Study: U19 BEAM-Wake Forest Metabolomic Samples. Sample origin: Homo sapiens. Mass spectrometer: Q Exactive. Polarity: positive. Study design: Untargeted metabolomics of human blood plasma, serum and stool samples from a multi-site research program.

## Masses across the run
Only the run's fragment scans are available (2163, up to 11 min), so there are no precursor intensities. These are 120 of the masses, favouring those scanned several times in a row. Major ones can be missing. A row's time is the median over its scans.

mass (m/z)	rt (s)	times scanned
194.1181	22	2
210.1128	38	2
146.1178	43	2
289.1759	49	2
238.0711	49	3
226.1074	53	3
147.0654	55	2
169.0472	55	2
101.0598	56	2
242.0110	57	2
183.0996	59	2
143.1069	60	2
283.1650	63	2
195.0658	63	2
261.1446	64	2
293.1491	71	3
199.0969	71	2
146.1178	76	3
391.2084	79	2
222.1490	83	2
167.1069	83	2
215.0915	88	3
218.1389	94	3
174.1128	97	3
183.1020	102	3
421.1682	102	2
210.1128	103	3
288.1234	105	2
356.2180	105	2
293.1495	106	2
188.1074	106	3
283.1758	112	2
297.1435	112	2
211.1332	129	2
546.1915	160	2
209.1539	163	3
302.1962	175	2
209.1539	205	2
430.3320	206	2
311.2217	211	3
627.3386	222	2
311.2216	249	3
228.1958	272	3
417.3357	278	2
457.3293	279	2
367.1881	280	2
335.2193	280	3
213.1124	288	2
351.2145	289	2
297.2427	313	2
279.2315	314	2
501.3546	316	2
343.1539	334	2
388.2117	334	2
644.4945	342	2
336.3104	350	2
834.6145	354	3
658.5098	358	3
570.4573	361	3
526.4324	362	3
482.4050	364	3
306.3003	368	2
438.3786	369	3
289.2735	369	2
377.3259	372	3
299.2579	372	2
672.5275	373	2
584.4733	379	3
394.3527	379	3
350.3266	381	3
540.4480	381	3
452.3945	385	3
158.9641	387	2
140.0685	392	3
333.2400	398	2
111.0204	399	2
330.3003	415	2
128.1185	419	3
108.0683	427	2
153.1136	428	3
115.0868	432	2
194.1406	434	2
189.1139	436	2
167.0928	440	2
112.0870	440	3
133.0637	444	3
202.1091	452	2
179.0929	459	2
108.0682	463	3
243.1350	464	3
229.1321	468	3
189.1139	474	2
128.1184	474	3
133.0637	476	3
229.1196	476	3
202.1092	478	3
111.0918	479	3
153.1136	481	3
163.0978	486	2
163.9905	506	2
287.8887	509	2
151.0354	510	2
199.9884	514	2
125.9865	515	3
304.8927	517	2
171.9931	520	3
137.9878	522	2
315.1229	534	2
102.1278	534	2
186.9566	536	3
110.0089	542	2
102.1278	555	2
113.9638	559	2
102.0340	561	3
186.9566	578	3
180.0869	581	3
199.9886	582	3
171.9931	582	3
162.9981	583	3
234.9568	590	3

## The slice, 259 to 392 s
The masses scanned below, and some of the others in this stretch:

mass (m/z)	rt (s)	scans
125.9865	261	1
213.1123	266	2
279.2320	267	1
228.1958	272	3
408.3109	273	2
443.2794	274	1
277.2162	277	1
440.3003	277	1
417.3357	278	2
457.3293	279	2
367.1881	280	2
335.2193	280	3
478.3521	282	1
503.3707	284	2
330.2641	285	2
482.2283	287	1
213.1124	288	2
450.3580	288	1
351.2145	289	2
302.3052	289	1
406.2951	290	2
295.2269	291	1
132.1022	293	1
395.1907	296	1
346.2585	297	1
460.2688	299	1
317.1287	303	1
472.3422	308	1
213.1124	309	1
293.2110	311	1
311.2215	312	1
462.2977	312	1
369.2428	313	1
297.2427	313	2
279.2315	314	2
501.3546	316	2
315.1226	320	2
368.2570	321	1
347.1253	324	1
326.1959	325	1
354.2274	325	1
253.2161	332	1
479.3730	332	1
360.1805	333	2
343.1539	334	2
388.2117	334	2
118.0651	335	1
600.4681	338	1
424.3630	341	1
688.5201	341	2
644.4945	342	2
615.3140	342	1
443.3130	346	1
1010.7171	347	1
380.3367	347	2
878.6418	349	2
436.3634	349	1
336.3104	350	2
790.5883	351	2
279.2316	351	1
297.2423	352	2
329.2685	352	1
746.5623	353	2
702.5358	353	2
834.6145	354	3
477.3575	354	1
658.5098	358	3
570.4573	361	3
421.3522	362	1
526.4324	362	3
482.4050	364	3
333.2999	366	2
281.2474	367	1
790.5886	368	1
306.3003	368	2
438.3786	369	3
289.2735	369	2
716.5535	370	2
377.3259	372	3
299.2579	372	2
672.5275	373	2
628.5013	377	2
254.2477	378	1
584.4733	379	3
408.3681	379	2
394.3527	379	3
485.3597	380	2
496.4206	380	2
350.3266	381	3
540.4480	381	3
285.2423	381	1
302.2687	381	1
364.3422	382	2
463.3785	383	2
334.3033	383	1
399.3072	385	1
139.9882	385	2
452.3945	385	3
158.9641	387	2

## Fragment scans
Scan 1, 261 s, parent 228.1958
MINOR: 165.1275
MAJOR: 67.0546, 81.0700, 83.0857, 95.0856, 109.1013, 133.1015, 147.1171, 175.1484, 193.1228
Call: Ion formula C13H26NO2+; adduct and structure open.
Fragment ions:
- 67.0546 = C5H7+
- 81.0700 = C6H9+
- 83.0857 = C6H11+
- 95.0856 = C7H11+
- 109.1013 = C8H13+
- 133.1015 = C10H13+
- 147.1171 = C11H15+
- 165.1275 = C11H17O+
- 175.1484 = C13H19+ loss of 2 H2O + NH3

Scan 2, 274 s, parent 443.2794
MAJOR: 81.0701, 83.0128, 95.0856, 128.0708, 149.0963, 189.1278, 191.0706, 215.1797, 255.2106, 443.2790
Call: Ion formula probably C27H39O5+.
Fragment ions:
- 81.0701 = C6H9+
- 83.0128 = C4H3O2+
- 95.0856 = C7H11+
- 149.0963 = C10H13O+
- 189.1278 = C13H17O+
- 191.0706 = C11H11O3+
- 215.1797 = C16H23+
- 255.2106 = C19H27+
- 443.2790 = C27H39O5+ precursor

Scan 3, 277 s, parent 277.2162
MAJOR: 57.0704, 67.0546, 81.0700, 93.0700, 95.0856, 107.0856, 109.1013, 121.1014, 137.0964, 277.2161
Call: Ion formula C18H29O2+; adduct and structure open.
Fragment ions:
- 57.0704 = C4H9+
- 67.0546 = C5H7+
- 81.0700 = C6H9+
- 93.0700 = C7H9+
- 95.0856 = C7H11+
- 107.0856 = C8H11+
- 109.1013 = C8H13+
- 121.1014 = C9H13+
- 137.0964 = C9H13O+
- 277.2161 = C18H29O2+ precursor

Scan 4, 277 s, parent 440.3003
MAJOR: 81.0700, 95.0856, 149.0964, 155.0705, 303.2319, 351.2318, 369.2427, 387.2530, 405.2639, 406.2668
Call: Ion formula probably C24H42NO6+.
Fragment ions:
- 81.0700 = C6H9+
- 95.0856 = C7H11+
- 149.0964 = C10H13O+
- 155.0705 = C8H11O3+
- 303.2319 = C20H31O2+
- 351.2318 = C24H31O2+
- 369.2427 = C24H33O3+
- 387.2530 = C24H35O4+ loss of 2 H2O + NH3
- 405.2639 = C24H37O5+ loss of H2O + NH3

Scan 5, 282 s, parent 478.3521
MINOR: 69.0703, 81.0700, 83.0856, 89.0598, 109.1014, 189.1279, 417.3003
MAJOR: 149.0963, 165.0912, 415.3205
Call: Ion formula C28H48NO5+; adduct and structure open.
Fragment ions:
- 69.0703 = C5H9+
- 81.0700 = C6H9+
- 83.0856 = C6H11+
- 109.1014 = C8H13+
- 149.0963 = C10H13O+
- 165.0912 = C10H13O2+
- 189.1279 = C13H17O+
- 415.3205 = C27H43O3+ loss of CH5NO2
- 417.3003 = C26H41O4+ loss of C2H7NO

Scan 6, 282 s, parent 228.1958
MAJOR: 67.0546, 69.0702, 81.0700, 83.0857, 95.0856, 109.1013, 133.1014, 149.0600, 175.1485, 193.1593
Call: Ion formula C13H26NO2+; adduct and structure open. Class: Fatty Acyls.
Fragment ions:
- 67.0546 = C5H7+
- 69.0702 = C5H9+
- 81.0700 = C6H9+
- 83.0857 = C6H11+
- 95.0856 = C7H11+
- 109.1013 = C8H13+
- 133.1014 = C10H13+
- 175.1485 = C13H19+ loss of 2 H2O + NH3
- 193.1593 = C13H21O+ loss of H2O + NH3

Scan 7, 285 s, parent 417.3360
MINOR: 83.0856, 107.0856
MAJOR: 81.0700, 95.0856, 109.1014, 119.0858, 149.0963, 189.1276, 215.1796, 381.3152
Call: Ion formula C27H45O3+; adduct and structure open. Class: Steroids and steroid derivatives.
Fragment ions:
- 81.0700 = C6H9+
- 83.0856 = C6H11+
- 95.0856 = C7H11+
- 107.0856 = C8H11+
- 109.1014 = C8H13+
- 119.0858 = C9H11+
- 149.0963 = C10H13O+
- 189.1276 = C13H17O+
- 215.1796 = C16H23+
- 381.3152 = C27H41O+ loss of 2 H2O

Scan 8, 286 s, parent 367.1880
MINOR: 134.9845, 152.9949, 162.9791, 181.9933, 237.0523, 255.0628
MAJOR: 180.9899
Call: C16H32O7P+; most likely C16H31O7P as [M+H]+. No structure assigned. Class: Organic phosphonic acids and derivatives.
Fragment ions:
- 134.9845 = C3H4O4P+
- 152.9949 = C3H6O5P+
- 162.9791 = C4H4O5P+
- 180.9899 = C4H6O6P+
- 237.0523 = C8H14O6P+
- 255.0628 = C8H16O7P+
Chance of each structure for C16H31O7P [M+H]+:
- CCCCOC(=O)CC(C(=O)O)P(=O)(OCCCC)OCCCC (in silico): 0.07
- CCCCOC(=O)CC(C(=O)OCCCC)P(=O)(OCC)OCC (in silico): 0.05
- something else: 0.88

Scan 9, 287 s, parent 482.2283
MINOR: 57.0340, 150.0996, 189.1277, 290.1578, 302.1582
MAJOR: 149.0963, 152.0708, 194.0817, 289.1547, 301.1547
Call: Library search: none. Ranked ion formulas (unconfirmed): C26H32N3O6+ 0.54. Top candidate: [M+H]+ of C26H31N3O6. Under C26H32N3O6+: assigned ions: 301.1547 C17H21N2O3+, 289.1547 C16H21N2O3+, 194.0817 C10H12NO3+, 189.1277 C13H17O+, 152.0708 C8H10NO2+, 149.0963 C10H13O+, 57.0340 C3H5O+.

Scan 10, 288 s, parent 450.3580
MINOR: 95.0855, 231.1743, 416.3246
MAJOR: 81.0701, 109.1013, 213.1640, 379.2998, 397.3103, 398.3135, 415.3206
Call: Ion formula C27H48NO4+; adduct and structure open. Class: Steroids and steroid derivatives.
Fragment ions:
- 81.0701 = C6H9+
- 95.0855 = C7H11+
- 109.1013 = C8H13+
- 213.1640 = C16H21+
- 231.1743 = C16H23O+
- 379.2998 = C27H39O+
- 397.3103 = C27H41O2+ loss of 2 H2O + NH3
- 415.3206 = C27H43O3+ loss of H2O + NH3

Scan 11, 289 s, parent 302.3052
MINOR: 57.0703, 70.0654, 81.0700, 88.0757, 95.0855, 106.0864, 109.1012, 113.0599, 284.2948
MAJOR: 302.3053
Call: Ion formula C18H40NO2+; adduct and structure open.
Fragment ions:
- 57.0703 = C4H9+
- 81.0700 = C6H9+
- 95.0855 = C7H11+
- 109.1012 = C8H13+
- 284.2948 = C18H38NO+ loss of H2O
- 302.3053 = C18H40NO2+ precursor

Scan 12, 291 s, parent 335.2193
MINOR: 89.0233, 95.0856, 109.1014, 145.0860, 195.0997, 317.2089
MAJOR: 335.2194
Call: Ion formula C18H32NaO4+; adduct and structure open.
Fragment ions:
- 89.0233 = C3H5O3+
- 95.0856 = C7H11+
- 109.1014 = C8H13+
- 145.0860 = C7H13O3+
- 195.0997 = C9H16NaO3+
- 317.2089 = C18H30NaO3+ loss of H2O
- 335.2194 = C18H32NaO4+ precursor

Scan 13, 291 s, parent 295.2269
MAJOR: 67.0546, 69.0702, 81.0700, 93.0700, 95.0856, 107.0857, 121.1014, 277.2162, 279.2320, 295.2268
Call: Ion formula C18H31O3+; adduct and structure open.
Fragment ions:
- 67.0546 = C5H7+
- 69.0702 = C5H9+
- 81.0700 = C6H9+
- 93.0700 = C7H9+
- 95.0856 = C7H11+
- 107.0857 = C8H11+
- 121.1014 = C9H13+
- 277.2162 = C18H29O2+ loss of H2O
- 295.2268 = C18H31O3+ precursor

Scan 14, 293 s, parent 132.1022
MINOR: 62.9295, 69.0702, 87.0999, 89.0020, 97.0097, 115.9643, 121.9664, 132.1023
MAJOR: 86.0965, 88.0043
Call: C6H14NO2+; most likely C6H13NO2 as [M+H]+. No structure assigned. Class: Carboxylic acids and derivatives.
Fragment ions:
- 69.0702 = C5H9+ loss of CH5NO2
- 86.0965 = C5H12N+ loss of CH2O2
- 132.1023 = C6H14NO2+ precursor
Chance of each structure for C6H13NO2 [M+H]+:
- Leucine, CC(C)CC(N)C(=O)O: 0.13
- Isoleucine, CCC(C)C(N)C(=O)O: 0.06
- Norleucine, CCCCC(N)C(=O)O: 0.04
- something else: 0.77

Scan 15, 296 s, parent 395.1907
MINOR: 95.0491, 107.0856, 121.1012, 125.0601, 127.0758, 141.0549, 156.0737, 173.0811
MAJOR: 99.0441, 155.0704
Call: C17H31O10+; most likely C17H30O10 as [M+H]+. No structure assigned.
Fragment ions:
- 95.0491 = C6H7O+
- 99.0441 = C5H7O2+
- 107.0856 = C8H11+
- 121.1012 = C9H13+
- 125.0601 = C7H9O2+
- 127.0758 = C7H11O2+
- 141.0549 = C7H9O3+
- 155.0704 = C8H11O3+
- 173.0811 = C8H13O4+
Chance of each structure for C17H30O10 [M+H]+:
- COCC1OC(OC2C3COC(O3)C(OC)C2OC)C(OC)C(OC)C1O (in silico): 0.10
- COCC1OC(OC2C3COC(O3)C(O)C2OC)C(OC)C(OC)C1OC (in silico): 0.03
- COCC1OC(OC2C=C(OC)C(O)OC2CO)C(OC)C(OC)C1OC: 0.03
- COCC1OC(OC2C3COC(O3)C(OC)C2OC)C(O)C(OC)C1OC (in silico): 0.03
- something else: 0.81

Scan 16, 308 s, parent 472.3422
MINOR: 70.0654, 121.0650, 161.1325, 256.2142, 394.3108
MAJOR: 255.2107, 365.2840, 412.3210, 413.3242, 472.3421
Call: Ion formula C29H46NO4+; adduct and structure open. Class: Steroids and steroid derivatives.
Fragment ions:
- 70.0654 = C4H8N+
- 121.0650 = C8H9O+
- 161.1325 = C12H17+
- 255.2107 = C19H27+
- 365.2840 = C26H37O+
- 394.3108 = C27H40NO+ loss of C2H6O3
- 412.3210 = C27H42NO2+ loss of C2H4O2
- 472.3421 = C29H46NO4+ precursor

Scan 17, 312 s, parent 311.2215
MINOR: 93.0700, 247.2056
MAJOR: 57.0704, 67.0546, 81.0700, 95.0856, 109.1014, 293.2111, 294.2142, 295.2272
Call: Level 3: related to the [M+H-H2O]+ ion of 8-hydroxy-8-(3-octyloxiran-2-yl)octanoic acid, CCCCCCCCC1OC1C(O)CCCCCCC(=O)O, with +O -H2 (+13.9793 Da). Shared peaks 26, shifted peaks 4. Ion formula C18H31O4+. The formula is firmer than the structure.
Fragment ions:
- 57.0704 = C4H9+
- 67.0546 = C5H7+
- 81.0700 = C6H9+
- 93.0700 = C7H9+
- 95.0856 = C7H11+
- 109.1014 = C8H13+
- 247.2056 = C17H27O+ loss of CH2O2 + H2O
- 293.2111 = C18H29O3+ loss of H2O

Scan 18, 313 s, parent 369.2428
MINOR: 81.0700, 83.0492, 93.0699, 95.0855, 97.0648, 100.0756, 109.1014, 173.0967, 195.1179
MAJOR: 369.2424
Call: Ion formula probably C24H33O3+.
Fragment ions:
- 81.0700 = C6H9+
- 83.0492 = C5H7O+
- 93.0699 = C7H9+
- 95.0855 = C7H11+
- 97.0648 = C6H9O+
- 109.1014 = C8H13+
- 173.0967 = C12H13O+
- 195.1179 = C15H15+
- 369.2424 = C24H33O3+ precursor
Chance of each structure:
- Medroxyprogesterone acetate, CC(=O)OC1(C(C)=O)CCC2C3CC(C)C4=CC(=O)CCC4(C)C3CCC21C as [M+H-H2O]+: 0.19
- C#CC12CCC3(OC(CC)O1)C1CCC4=CC(=O)CCC4(C)C1CCC23C as [M+H]+: 0.04
- 3-(8-cyclohexyloctyl)-4-hydroxynaphthalene-1,2-dione, O=C1C(=O)c2ccccc2C(O)=C1CCCCCCCCC1CCCCC1 as [M+H]+: 0.04
- something else: 0.73

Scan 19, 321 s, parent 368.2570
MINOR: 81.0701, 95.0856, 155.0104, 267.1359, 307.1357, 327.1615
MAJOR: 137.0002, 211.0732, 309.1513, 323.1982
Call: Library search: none. No formula scored well. Low-mass fragments fit 95.0856 C7H11+, 81.0701 C6H9+.

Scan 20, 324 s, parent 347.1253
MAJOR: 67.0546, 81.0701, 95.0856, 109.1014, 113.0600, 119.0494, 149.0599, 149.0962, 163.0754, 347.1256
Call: Ion formula C20H20NaO4+; adduct and structure open. Another ion of the same compound would help confirm this.
Fragment ions:
- 67.0546 = C5H7+
- 81.0701 = C6H9+
- 95.0856 = C7H11+
- 109.1014 = C8H13+
- 113.0600 = C6H9O2+
- 119.0494 = C8H7O+
- 149.0599 = C9H9O2+
- 149.0962 = C10H13O+
- 163.0754 = C10H11O2+
- 347.1256 = C20H20NaO4+ precursor

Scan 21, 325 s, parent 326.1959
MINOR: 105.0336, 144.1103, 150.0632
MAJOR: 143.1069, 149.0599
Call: Tentatively 2-(2-hexanoyloxyethoxy)ethyl benzoate, CCCCCC(=O)OCCOCCOC(=O)c1ccccc1 (C17H24O5, [M+NH4]+). Class: Benzene and substituted derivatives.
Fragment ions:
- 105.0336 = C7H5O+
- 143.1069 = C8H15O2+
- 149.0599 = C9H9O2+
Chance of each structure for C17H24O5 [M+NH4]+:
- 2-(2-hexanoyloxyethoxy)ethyl benzoate, CCCCCC(=O)OCCOCCOC(=O)c1ccccc1: 0.67
- 2-[2-(2,2-dimethylbutanoyloxy)ethoxy]ethyl benzoate, CCC(C)(C)C(=O)OCCOCCOC(=O)c1ccccc1: 0.03
- something else: 0.30

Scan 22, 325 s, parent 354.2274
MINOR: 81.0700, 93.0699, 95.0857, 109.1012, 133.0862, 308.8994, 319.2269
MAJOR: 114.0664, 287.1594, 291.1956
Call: Ion formula probably C19H32NO5+.

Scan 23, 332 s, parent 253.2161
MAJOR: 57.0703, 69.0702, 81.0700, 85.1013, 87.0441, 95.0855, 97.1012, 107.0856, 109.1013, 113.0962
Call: Ion formula C16H29O2+; adduct and structure open. Class: Fatty Acyls.
Fragment ions:
- 57.0703 = C4H9+
- 69.0702 = C5H9+
- 81.0700 = C6H9+
- 85.1013 = C6H13+
- 87.0441 = C4H7O2+
- 95.0855 = C7H11+
- 97.1012 = C7H13+
- 107.0856 = C8H11+
- 109.1013 = C8H13+
- 113.0962 = C7H13O+

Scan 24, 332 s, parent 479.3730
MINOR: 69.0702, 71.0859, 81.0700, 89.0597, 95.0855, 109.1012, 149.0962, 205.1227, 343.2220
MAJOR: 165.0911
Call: Ion formula C29H51O5+; adduct and structure open. Class: Prenol lipids.
Fragment ions:
- 69.0702 = C5H9+
- 71.0859 = C5H11+
- 81.0700 = C6H9+
- 95.0855 = C7H11+
- 109.1012 = C8H13+
- 149.0962 = C10H13O+
- 165.0911 = C10H13O2+
- 205.1227 = C13H17O2+

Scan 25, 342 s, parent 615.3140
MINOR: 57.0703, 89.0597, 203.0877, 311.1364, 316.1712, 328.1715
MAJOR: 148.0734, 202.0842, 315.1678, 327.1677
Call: C33H44N4NaO6+; most likely C33H44N4O6 as [M+Na]+. No structure assigned. Class: Tetrapyrroles and derivatives.
Fragment ions:
- 57.0703 = C4H9+
- 148.0734 = C7H11NNaO+
- 202.0842 = C10H13NNaO2+
Chance of each structure for C33H44N4O6 [M+Na]+:
- C=CC1=C(C)C(Cc2[nH]c(CC3=C(CCC(=O)O)C(C)C(=CC4NC(=O)C(C)C4CC)N3)c(CCC(=O)O)c2C)NC1=O: 0.14
- something else: 0.86

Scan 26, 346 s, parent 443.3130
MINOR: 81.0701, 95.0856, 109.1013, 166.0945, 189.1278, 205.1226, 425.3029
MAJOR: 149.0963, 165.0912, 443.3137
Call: Ion formula probably C26H44NaO4+.
Fragment ions:
- 81.0701 = C6H9+
- 95.0856 = C7H11+
- 109.1013 = C8H13+
- 149.0963 = C10H13O+
- 165.0912 = C10H13O2+
- 189.1278 = C13H17O+
- 205.1226 = C13H17O2+
- 425.3029 = C26H42NaO3+ loss of H2O
- 443.3137 = C26H44NaO4+ precursor
Chance of each structure for C26H44O4 [M+Na]+:
- CC(CCO)CCCC(C)(C)C1=CC(=O)C(C(C)(C)CCCC(C)CCO)=CC1=O: 0.11
- something else: 0.89

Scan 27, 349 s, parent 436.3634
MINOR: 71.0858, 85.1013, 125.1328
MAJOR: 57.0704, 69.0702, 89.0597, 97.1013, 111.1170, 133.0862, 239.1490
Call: C23H50NO6+; most likely C23H46O6 as [M+NH4]+. No structure assigned. Class: Organooxygen compounds.
Fragment ions:
- 57.0704 = C4H9+
- 69.0702 = C5H9+
- 71.0858 = C5H11+
- 85.1013 = C6H13+
- 97.1013 = C7H13+
- 111.1170 = C8H15+
- 125.1328 = C9H17+
- 239.1490 = C10H23O6+
Chance of each structure for C23H46O6 [M+NH4]+:
- CCCCCCCCCCCC1COCCOCCOCCOCCOCCO1 (in silico): 0.07
- CCCCCCCCCCCC=COCCOCCOCCOCCOCCO (in silico): 0.05
- something else: 0.88

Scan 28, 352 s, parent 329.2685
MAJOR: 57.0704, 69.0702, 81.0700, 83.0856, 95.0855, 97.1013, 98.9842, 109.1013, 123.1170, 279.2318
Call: C19H37O4+; most likely C19H36O4 as [M+H]+. No structure assigned. Class: Fatty Acyls.
Fragment ions:
- 57.0704 = C4H9+
- 69.0702 = C5H9+
- 81.0700 = C6H9+
- 83.0856 = C6H11+
- 95.0855 = C7H11+
- 97.1013 = C7H13+
- 109.1013 = C8H13+
- 123.1170 = C9H15+
- 279.2318 = C18H31O2+

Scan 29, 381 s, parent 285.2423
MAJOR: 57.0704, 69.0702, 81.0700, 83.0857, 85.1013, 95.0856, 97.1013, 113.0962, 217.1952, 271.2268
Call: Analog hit: Methyl 12-hydroxyoctadecanoate | CCCCCCC(O)CCCCCCCCCCC(=O)OC | [M+H]+ | delta -30.0470 | -C2H6. (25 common, 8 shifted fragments) So [M+H]+ of C17H32O3. The formula is firmer than the structure.
Fragment ions:
- 57.0704 = C4H9+
- 69.0702 = C5H9+
- 81.0700 = C6H9+
- 83.0857 = C6H11+
- 85.1013 = C6H13+
- 95.0856 = C7H11+
- 97.1013 = C7H13+
- 217.1952 = C16H25+

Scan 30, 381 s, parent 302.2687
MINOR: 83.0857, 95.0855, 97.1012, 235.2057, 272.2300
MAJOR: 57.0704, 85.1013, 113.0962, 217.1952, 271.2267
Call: Elutes with scan 29, and together they fit one molecule, C17H32O3, as [M+H]+ there and [M+NH4]+ here. So this ion is probably C17H36NO3+.
Fragment ions:
- 57.0704 = C4H9+
- 83.0857 = C6H11+
- 85.1013 = C6H13+
- 95.0855 = C7H11+
- 97.1012 = C7H13+
- 113.0962 = C7H13O+
- 217.1952 = C16H25+
- 235.2057 = C16H27O+
- 271.2267 = C16H31O3+ loss of CH5N

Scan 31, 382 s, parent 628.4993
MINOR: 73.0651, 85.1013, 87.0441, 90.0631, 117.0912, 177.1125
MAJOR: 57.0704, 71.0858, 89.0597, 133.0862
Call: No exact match. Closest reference: Polidocanol, CCCCCCCCCCCCOCCOCCOCCOCCOCCOCCOCCOCCOCCO ([M+NH4]+ 600.4681), shifted by +28.0313 (+C2H4). 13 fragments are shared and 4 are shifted. Formula C32H66O10, [M+NH4]+. Suggests C2H4 more (chain two carbons longer, or two methyls). Treat the relationship as a lead only.
Fragment ions:
- 57.0704 = C4H9+
- 71.0858 = C5H11+
- 73.0651 = C4H9O+
- 85.1013 = C6H13+
- 87.0441 = C4H7O2+
- 89.0597 = C4H9O2+
- 117.0912 = C6H13O2+
- 133.0862 = C6H13O3+
- 177.1125 = C8H17O4+

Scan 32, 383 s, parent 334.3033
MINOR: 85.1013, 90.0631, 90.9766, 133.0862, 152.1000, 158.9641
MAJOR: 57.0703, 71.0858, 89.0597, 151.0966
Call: Tentatively 2-[2-(2-tridecoxyethoxy)ethoxy]ethanol, CCCCCCCCCCCCCOCCOCCOCCO or a related isomer (C19H40O4, [M+H]+). What was isolated is the M+1 isotope of that ion.

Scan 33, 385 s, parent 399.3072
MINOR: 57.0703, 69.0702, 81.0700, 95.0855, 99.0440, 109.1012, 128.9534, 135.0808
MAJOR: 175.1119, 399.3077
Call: Ion formula probably C21H44NaO5+. Another ion of the same compound would help confirm this.
Fragment ions:
- 57.0703 = C4H9+
- 69.0702 = C5H9+
- 81.0700 = C6H9+
- 95.0855 = C7H11+
- 99.0440 = C5H7O2+
- 109.1012 = C8H13+
- 135.0808 = C9H11O+
- 399.3077 = C21H44NaO5+ precursor

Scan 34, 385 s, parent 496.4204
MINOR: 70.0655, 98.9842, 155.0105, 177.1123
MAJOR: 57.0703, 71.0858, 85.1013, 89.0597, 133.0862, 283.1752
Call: C26H58NO7+; most likely C26H54O7 as [M+NH4]+. No structure assigned. Class: Organooxygen compounds.
Fragment ions:
- 57.0703 = C4H9+
- 71.0858 = C5H11+
- 85.1013 = C6H13+
- 283.1752 = C12H27O7+
Chance of each structure for C26H54O7 [M+NH4]+:
- 3,6,9,12,15,18-Hexaoxadotriacontan-1-ol, CCCCCCCCCCCCCCOCCOCCOCCOCCOCCOCCO: 0.48
- something else: 0.52

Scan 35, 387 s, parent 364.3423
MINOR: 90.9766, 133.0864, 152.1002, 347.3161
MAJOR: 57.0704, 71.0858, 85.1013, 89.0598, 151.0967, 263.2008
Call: C20H46NO4+; most likely C20H42O4 as [M+NH4]+. No structure assigned. Class: Organooxygen compounds.
Fragment ions:
- 57.0704 = C4H9+
- 71.0858 = C5H11+
- 85.1013 = C6H13+
- 151.0967 = C6H15O4+
- 347.3161 = C20H43O4+ loss of NH3
Chance of each structure for C20H42O4 [M+NH4]+:
- 2-[2-(2-tetradecoxyethoxy)ethoxy]ethanol, CCCCCCCCCCCCCCOCCOCCOCCO: 0.44
- something else: 0.56

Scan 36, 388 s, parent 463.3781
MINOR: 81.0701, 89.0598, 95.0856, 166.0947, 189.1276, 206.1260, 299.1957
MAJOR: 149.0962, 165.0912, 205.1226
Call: C29H51O4+; most likely C29H50O4 as [M+H]+. No structure assigned. Class: Prenol lipids.
Fragment ions:
- 81.0701 = C6H9+
- 95.0856 = C7H11+
- 149.0962 = C10H13O+
- 165.0912 = C10H13O2+
- 189.1276 = C13H17O+
- 205.1226 = C13H17O2+

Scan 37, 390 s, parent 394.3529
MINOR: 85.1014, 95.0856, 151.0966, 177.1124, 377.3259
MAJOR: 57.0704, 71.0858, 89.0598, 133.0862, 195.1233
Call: C21H48NO5+; most likely C21H44O5 as [M+NH4]+. No structure assigned. Class: Organooxygen compounds.
Fragment ions:
- 57.0704 = C4H9+
- 71.0858 = C5H11+
- 85.1014 = C6H13+
- 95.0856 = C7H11+
- 151.0966 = C6H15O4+
- 195.1233 = C8H19O5+
- 377.3259 = C21H45O5+ loss of NH3

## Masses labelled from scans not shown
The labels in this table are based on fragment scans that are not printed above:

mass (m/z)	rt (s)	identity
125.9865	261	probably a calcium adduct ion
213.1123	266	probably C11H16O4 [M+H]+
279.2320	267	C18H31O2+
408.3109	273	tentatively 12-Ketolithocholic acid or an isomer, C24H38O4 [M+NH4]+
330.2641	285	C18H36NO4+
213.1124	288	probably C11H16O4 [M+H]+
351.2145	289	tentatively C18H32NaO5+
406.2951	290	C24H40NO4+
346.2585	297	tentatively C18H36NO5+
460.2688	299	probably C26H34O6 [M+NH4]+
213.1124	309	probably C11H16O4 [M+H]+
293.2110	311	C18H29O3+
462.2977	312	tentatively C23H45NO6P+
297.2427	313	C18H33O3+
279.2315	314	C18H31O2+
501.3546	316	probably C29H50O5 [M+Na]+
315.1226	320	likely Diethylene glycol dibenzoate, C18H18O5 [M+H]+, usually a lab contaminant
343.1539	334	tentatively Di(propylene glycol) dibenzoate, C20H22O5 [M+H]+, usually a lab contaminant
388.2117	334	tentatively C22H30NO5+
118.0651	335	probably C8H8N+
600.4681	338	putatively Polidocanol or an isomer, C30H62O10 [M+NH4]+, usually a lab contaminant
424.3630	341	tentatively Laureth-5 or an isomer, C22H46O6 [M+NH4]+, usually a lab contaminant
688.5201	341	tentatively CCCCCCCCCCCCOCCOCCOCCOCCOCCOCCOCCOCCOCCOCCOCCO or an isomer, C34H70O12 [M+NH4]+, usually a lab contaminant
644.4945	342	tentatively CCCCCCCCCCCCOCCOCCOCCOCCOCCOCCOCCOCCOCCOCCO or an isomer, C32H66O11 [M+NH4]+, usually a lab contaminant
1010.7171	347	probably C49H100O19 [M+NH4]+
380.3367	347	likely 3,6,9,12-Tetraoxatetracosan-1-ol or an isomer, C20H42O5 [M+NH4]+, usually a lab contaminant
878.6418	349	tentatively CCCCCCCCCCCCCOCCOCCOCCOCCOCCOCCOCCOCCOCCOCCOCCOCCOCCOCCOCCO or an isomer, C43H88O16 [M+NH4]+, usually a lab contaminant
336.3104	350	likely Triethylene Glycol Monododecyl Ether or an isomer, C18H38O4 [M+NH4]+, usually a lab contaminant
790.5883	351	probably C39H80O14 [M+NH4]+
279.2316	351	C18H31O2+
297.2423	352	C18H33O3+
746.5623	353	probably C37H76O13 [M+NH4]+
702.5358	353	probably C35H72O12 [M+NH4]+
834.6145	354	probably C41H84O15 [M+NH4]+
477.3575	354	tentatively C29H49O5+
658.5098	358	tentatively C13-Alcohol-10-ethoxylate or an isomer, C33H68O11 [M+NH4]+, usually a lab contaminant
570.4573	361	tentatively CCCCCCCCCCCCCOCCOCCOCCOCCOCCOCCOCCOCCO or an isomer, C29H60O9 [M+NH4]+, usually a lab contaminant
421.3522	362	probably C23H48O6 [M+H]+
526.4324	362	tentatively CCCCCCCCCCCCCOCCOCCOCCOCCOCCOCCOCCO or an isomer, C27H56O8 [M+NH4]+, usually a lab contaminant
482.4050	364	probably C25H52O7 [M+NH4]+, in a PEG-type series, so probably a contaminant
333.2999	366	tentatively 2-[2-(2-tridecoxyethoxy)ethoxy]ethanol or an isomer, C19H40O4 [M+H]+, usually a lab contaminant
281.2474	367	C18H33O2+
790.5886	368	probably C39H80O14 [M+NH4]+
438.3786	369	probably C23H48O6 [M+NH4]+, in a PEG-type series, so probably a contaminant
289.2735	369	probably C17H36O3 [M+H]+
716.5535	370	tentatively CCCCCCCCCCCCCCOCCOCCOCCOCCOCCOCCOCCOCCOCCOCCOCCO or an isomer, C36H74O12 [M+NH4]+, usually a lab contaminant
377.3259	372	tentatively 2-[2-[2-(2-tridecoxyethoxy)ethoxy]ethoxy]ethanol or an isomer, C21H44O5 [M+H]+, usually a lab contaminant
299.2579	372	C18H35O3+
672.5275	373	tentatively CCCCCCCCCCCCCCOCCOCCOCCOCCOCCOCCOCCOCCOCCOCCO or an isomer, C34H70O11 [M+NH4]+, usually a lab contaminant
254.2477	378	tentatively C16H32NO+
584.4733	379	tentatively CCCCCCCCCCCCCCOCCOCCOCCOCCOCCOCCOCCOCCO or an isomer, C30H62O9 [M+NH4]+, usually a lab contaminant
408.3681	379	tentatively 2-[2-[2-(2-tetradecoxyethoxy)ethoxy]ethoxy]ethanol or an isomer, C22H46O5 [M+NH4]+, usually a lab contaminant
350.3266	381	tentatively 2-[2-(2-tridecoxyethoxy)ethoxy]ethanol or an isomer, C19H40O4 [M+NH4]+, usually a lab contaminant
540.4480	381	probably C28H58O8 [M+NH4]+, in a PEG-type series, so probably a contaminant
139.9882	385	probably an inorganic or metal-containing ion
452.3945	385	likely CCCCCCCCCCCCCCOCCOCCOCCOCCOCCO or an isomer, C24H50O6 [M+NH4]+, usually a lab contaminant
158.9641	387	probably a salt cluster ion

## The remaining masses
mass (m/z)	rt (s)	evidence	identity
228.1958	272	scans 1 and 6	C13H26NO2+
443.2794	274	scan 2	tentatively C27H39O5+
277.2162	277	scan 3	C18H29O2+
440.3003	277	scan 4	tentatively C24H42NO6+
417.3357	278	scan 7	C27H45O3+
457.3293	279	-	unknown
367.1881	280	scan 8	probably C16H31O7P [M+H]+
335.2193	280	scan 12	C18H32NaO4+
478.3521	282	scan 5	C28H48NO5+
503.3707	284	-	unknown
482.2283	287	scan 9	unknown
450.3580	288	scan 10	C27H48NO4+
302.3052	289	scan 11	C18H40NO2+
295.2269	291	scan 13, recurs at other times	C18H31O3+ (perhaps background, or a peak's tail)
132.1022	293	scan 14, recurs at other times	probably C6H13NO2 [M+H]+ (perhaps background, or a peak's tail)
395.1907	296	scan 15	probably C17H30O10 [M+H]+
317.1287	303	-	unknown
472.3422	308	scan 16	C29H46NO4+
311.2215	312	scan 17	C18H31O4+
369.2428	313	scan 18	tentatively C24H33O3+
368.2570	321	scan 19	unknown
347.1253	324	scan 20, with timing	probably C20H20NaO4+, though it may just be [M+K]+ of the molecule that gives 326.1959 (tentatively 2-(2-hexanoyloxyethoxy)ethyl benzoate), usually a lab contaminant
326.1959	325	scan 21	tentatively 2-(2-hexanoyloxyethoxy)ethyl benzoate, C17H24O5 [M+NH4]+, usually a lab contaminant
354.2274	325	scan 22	tentatively C19H32NO5+
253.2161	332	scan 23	C16H29O2+
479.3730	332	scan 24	C29H51O5+
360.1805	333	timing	probably [M+NH4]+ of the molecule that gives 343.1539 (tentatively Di(propylene glycol) dibenzoate), usually a lab contaminant
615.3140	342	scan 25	probably C33H44N4O6 [M+Na]+
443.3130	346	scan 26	tentatively C26H44NaO4+
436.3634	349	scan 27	probably C23H46O6 [M+NH4]+
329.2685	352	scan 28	probably C19H36O4 [M+H]+
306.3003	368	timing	probably [M+NH4]+ of the molecule that gives 289.2735 (C17H36O3)
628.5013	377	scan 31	probably C32H66O10 [M+NH4]+, in a PEG-type series, so probably a contaminant
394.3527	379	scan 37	probably C21H44O5 [M+NH4]+, in a PEG-type series, so probably a contaminant
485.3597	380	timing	probably [M+Na]+ of the molecule that gives 463.3785 (C29H50O4)
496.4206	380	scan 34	probably C26H54O7 [M+NH4]+, in a PEG-type series, so probably a contaminant
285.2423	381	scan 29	probably C17H32O3 [M+H]+
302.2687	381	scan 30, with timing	probably [M+NH4]+ of the molecule that gives 285.2423 (C17H32O3)
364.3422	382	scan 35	probably C20H42O4 [M+NH4]+, in a PEG-type series, so probably a contaminant
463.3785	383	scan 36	probably C29H50O4 [M+H]+
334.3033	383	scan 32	perhaps an isotope peak of C19H41O4+
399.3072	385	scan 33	tentatively C21H44NaO5+

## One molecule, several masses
- At 334 s, 2 masses probably come from one molecule, tentatively Di(propylene glycol) dibenzoate (C20H22O5), usually a lab contaminant: 343.1539 [M+H]+ and 360.1805 [M+NH4]+.
- At 369 s, 2 masses probably come from one molecule, C17H36O3: 289.2735 [M+H]+ and 306.3003 [M+NH4]+.
- At 381 s, 2 masses probably come from one molecule, C17H32O3: 285.2423 [M+H]+ and 302.2687 [M+NH4]+.
- At 383 s, 2 masses probably come from one molecule, C29H50O4: 463.3785 [M+H]+ and 485.3597 [M+Na]+.